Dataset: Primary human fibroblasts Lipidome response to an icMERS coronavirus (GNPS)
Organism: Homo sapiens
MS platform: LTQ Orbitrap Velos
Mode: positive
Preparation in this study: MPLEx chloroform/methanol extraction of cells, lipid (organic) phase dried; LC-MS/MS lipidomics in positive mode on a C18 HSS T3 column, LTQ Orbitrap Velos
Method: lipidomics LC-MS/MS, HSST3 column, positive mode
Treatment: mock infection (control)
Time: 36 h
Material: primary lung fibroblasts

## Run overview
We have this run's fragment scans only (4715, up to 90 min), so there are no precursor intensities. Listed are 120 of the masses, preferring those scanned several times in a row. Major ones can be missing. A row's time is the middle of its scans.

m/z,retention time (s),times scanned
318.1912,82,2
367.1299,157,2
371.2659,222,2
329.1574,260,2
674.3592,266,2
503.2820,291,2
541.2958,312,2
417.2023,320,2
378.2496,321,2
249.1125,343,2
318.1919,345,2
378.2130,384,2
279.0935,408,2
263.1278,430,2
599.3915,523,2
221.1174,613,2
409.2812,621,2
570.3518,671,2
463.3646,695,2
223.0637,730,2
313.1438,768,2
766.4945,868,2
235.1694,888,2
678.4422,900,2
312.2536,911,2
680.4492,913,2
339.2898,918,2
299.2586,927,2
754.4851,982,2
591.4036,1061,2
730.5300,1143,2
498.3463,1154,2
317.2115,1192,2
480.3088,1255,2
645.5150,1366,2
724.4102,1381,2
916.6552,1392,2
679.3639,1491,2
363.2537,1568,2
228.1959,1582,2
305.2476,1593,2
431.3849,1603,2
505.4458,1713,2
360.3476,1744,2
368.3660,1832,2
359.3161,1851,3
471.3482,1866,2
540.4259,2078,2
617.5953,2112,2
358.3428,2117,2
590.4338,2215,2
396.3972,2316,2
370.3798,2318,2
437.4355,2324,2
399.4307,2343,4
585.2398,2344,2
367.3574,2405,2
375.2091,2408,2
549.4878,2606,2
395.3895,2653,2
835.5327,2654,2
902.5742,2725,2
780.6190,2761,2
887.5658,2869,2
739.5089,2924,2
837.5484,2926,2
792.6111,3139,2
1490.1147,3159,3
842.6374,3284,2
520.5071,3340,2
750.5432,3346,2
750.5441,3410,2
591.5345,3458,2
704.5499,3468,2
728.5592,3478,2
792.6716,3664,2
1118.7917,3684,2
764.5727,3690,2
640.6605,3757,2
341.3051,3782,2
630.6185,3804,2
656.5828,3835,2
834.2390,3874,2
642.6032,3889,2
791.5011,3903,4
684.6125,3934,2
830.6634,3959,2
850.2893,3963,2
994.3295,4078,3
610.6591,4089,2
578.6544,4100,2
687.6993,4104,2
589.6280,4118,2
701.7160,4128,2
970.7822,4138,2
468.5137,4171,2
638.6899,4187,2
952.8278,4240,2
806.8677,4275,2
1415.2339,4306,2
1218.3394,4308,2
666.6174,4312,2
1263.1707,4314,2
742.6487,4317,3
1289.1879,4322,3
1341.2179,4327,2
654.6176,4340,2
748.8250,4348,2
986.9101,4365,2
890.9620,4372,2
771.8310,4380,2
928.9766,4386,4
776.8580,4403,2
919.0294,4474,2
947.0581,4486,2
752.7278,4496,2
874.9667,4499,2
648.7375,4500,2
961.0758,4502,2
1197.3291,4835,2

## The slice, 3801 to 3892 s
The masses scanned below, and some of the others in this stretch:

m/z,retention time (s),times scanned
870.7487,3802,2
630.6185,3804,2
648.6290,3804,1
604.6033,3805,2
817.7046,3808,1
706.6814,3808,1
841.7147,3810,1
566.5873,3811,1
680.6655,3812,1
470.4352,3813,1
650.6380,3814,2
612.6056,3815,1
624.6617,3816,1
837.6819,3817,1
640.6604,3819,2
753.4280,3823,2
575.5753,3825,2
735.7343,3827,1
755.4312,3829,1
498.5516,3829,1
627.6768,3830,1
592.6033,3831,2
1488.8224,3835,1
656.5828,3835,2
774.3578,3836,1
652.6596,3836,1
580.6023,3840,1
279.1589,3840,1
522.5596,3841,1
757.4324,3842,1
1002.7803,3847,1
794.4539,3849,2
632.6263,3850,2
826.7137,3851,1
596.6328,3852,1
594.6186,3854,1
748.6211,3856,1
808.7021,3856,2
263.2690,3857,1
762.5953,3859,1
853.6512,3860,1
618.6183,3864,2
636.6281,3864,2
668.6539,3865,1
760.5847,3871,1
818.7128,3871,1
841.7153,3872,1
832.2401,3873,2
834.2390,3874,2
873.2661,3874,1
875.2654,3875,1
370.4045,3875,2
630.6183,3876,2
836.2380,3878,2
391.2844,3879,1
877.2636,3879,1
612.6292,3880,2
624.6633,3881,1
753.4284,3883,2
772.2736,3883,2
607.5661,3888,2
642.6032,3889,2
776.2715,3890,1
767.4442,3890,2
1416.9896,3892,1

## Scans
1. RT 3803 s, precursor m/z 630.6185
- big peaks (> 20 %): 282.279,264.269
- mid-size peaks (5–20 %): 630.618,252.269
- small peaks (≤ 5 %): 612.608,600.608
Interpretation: The fragments point to ceramide: Cer 18:1;O2/24:1, C42H81NO3, [M+H-H2O]+.

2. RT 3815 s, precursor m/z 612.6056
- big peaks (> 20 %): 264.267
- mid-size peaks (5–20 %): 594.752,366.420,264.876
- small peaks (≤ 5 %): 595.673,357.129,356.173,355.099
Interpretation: Candidate ion formulas, none certain: C42H78NO+ 0.28.

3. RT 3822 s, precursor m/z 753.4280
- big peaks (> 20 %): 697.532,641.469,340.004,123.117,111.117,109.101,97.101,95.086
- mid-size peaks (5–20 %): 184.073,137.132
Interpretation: Small ions: 123.117 C9H15+, 111.117 C8H15+, 109.101 C8H13+, 97.101 C7H13+, 95.086 C7H11+.

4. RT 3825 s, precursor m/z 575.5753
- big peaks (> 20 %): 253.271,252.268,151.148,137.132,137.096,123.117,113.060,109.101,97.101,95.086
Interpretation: Ion formula probably C39H75O2+.

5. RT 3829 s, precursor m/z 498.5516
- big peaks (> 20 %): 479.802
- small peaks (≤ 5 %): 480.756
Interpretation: Reads as inorganic or metal-containing ion. A better scan would help confirm this.

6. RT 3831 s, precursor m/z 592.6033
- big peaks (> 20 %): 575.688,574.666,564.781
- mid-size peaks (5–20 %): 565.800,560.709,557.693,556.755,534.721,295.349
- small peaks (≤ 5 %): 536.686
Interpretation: The ion is C39H78NO2+. A better scan would help confirm this.

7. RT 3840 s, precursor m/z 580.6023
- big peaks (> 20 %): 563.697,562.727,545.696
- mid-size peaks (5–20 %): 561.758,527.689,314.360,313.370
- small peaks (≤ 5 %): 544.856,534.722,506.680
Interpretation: Ion formula probably C38H78NO2+. A better scan would help confirm this.

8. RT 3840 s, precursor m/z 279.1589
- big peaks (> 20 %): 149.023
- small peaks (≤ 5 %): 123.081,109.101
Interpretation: [M+H]+ of C16H22O4; a weak lead is Dibutyl phthalate, CCCCOC(=O)c1ccccc1C(=O)OCCCC or something close to it.

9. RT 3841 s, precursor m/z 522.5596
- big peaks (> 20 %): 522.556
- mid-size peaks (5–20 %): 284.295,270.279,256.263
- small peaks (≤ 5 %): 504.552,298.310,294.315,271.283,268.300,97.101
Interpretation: Candidate ion formulas, none certain: C35H72NO+ 0.89. Top candidate: [M+H]+ of C35H71NO.

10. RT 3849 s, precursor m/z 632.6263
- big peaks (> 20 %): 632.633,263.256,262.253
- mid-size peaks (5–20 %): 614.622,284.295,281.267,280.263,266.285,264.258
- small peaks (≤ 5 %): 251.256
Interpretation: Ion formula probably C42H80NO2+. The selected precursor is its M+2 isotope peak.

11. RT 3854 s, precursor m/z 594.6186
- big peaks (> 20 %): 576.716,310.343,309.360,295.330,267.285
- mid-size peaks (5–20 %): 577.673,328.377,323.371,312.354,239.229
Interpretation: Ion formula probably C39H80NO2+. A better scan would help confirm this.

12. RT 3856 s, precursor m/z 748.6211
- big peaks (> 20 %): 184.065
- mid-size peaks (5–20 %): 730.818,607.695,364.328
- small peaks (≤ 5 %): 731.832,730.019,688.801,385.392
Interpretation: Ion formula probably C42H87NO7P+. A better scan would help confirm this.

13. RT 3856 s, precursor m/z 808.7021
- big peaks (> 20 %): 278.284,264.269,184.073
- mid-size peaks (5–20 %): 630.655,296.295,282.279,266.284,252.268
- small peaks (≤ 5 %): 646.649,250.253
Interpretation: Ion C49H94NO7+, likely [M+H-H2O]+ of C49H95NO8; structure open.

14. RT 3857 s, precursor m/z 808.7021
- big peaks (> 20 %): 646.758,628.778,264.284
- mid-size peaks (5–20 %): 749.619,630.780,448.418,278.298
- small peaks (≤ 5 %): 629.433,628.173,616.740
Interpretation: The ion is C49H94NO7+. A better scan would help confirm this. Much of the strong signal is not assigned to this ion.

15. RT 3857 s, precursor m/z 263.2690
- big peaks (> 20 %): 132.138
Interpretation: Ion formula probably C14H35N2O2+.

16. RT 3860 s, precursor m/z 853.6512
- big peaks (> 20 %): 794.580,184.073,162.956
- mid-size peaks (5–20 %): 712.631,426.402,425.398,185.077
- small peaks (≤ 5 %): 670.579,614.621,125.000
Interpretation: Neutral losses: C3H9N to 794.580, C2H8NO4P to 712.631.

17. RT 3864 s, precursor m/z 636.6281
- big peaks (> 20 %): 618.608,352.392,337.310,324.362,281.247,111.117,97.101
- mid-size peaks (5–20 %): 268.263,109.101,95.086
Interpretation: Peaks explained: 337.310 C22H41O2+, 281.247 C18H33O2+. [M+H]+ of Cer 41:1;O2, C41H81NO3.

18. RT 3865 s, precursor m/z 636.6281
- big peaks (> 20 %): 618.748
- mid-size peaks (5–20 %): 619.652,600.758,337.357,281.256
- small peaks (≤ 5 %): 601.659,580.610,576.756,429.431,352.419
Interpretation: Ion formula probably C41H82NO3+.

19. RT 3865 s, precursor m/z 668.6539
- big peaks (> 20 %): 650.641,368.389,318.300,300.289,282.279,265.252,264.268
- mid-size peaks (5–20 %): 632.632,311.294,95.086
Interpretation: Tentatively the lipid Cer 42:0;O3 (C42H85NO4, [M+H]+).

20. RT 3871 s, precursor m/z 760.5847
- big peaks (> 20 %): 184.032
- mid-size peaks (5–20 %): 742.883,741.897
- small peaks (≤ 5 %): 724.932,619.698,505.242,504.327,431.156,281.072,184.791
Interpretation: Ion formula probably C42H83NO8P+. A better scan would help confirm this.

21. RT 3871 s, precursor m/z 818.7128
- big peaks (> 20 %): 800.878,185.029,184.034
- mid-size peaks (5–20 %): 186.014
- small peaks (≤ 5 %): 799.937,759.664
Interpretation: Ion formula probably C46H97N3O6P+. A better scan would help confirm this.

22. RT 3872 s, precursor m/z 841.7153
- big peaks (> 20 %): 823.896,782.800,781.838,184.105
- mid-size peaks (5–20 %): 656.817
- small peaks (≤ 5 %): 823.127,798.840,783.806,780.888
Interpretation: Ion formula probably C49H98N2O6P+. A better scan would help confirm this. Much of the strong signal is not assigned to this ion.

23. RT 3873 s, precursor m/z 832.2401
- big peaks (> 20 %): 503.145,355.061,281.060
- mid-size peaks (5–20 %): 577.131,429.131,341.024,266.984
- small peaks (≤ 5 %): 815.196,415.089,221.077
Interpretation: Reads as siloxane background ion. A better scan would help confirm this.

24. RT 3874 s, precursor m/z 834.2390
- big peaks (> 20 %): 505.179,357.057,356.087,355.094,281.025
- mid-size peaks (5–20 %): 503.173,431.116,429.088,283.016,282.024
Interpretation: Ion formula probably C38H44NO20+. A better scan would help confirm this.

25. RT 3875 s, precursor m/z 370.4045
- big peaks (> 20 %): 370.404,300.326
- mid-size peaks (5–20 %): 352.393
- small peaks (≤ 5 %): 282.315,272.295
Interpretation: The ion is C24H52NO+.

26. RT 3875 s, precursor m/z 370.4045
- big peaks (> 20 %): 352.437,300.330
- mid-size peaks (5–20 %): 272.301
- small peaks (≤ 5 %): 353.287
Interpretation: The ion is C24H52NO+. A better scan would help confirm this.

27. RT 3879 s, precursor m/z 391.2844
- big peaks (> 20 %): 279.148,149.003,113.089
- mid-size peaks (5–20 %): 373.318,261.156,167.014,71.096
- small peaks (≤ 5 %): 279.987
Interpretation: Ion formula probably C24H39O4+. A better scan would help confirm this. Much of the strong signal is not assigned to this ion.

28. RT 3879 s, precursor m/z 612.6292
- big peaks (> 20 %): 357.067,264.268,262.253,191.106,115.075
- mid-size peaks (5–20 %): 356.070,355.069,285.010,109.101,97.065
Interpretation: Small ions: 109.101 C8H13+.

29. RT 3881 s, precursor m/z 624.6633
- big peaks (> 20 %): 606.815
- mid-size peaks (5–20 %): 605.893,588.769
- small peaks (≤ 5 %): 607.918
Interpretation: Reads as inorganic or metal-containing ion.

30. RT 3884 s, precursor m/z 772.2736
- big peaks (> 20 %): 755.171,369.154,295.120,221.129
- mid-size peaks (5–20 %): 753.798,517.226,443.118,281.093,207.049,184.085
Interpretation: Reads as siloxane background ion. A better scan would help confirm this.

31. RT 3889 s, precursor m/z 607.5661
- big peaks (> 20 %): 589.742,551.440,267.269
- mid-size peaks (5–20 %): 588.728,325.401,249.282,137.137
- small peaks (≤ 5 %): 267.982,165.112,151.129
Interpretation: Ion formula probably C39H75O4+.

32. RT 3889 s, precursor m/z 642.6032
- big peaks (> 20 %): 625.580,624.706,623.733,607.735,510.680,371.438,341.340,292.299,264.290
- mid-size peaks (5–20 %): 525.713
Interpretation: Ion formula probably C39H80NO5+.

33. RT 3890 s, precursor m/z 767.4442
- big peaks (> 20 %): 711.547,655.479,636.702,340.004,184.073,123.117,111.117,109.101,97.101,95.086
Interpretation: Small ions: 123.117 C9H15+, 111.117 C8H15+, 109.101 C8H13+, 97.101 C7H13+, 95.086 C7H11+.

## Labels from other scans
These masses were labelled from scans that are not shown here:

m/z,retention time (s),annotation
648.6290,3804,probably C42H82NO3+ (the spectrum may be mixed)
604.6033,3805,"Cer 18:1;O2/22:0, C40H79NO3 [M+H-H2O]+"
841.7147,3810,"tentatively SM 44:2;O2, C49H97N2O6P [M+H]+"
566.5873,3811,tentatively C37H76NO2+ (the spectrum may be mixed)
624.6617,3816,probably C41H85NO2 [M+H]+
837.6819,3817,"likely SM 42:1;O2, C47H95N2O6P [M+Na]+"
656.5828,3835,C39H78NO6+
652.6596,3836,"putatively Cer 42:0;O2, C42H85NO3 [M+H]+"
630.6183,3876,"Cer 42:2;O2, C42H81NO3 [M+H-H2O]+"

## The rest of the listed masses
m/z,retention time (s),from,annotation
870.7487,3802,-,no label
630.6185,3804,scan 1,"Cer 18:1;O2/24:1, C42H81NO3 [M+H-H2O]+"
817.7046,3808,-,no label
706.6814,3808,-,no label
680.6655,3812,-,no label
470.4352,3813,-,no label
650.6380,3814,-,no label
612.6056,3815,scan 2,no label
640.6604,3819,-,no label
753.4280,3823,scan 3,no label
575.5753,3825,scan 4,tentatively C39H75O2+
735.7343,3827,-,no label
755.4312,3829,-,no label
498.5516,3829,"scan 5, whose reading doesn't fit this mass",no label
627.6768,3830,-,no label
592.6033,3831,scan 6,probably C39H78NO2+
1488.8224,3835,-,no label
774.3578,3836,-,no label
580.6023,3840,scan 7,tentatively C38H78NO2+
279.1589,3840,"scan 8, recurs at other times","tentatively Dibutyl phthalate or an isomer, C16H22O4 [M+H]+, usually a lab contaminant (perhaps background, or a peak's tail)"
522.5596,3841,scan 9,no label
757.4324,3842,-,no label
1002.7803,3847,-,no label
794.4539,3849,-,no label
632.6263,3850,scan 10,perhaps an isotope peak of C42H80NO2+
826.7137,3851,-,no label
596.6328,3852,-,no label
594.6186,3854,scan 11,tentatively C39H80NO2+
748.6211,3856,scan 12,tentatively C42H87NO7P+
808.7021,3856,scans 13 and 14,probably C49H95NO8 [M+H-H2O]+
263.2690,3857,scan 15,tentatively C14H35N2O2+
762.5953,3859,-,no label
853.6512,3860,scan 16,no label
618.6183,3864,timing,probably [M+H-H2O]+ of the molecule that gives 636.6281 (Cer 41:1;O2)
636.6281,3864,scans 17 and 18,"Cer 41:1;O2, C41H81NO3 [M+H]+"
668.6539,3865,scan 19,"tentatively Cer 42:0;O3, C42H85NO4 [M+H]+"
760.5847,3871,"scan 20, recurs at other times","tentatively C42H83NO8P+ (perhaps background, or a peak's tail)"
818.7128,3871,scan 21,tentatively C46H97N3O6P+
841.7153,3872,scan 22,tentatively C49H98N2O6P+ (the spectrum may be mixed)
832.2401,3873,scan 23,probably a siloxane background ion
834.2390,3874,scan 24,tentatively C38H44NO20+
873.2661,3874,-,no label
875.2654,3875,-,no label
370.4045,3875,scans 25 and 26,C24H52NO+
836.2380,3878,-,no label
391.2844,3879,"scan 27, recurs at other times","tentatively C24H39O4+ (the spectrum may be mixed) (perhaps background, or a peak's tail)"
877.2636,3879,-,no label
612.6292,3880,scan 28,no label
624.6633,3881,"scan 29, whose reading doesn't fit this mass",no label
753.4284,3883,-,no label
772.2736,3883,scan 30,probably a siloxane background ion
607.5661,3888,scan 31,tentatively C39H75O4+
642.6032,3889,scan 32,tentatively C39H80NO5+
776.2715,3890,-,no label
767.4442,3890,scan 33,no label
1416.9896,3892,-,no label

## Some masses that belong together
- At 3864 s, 2 masses probably come from one molecule, Cer 41:1;O2 (C41H81NO3): 636.6281 [M+H]+ and 618.6183 [M+H-H2O]+.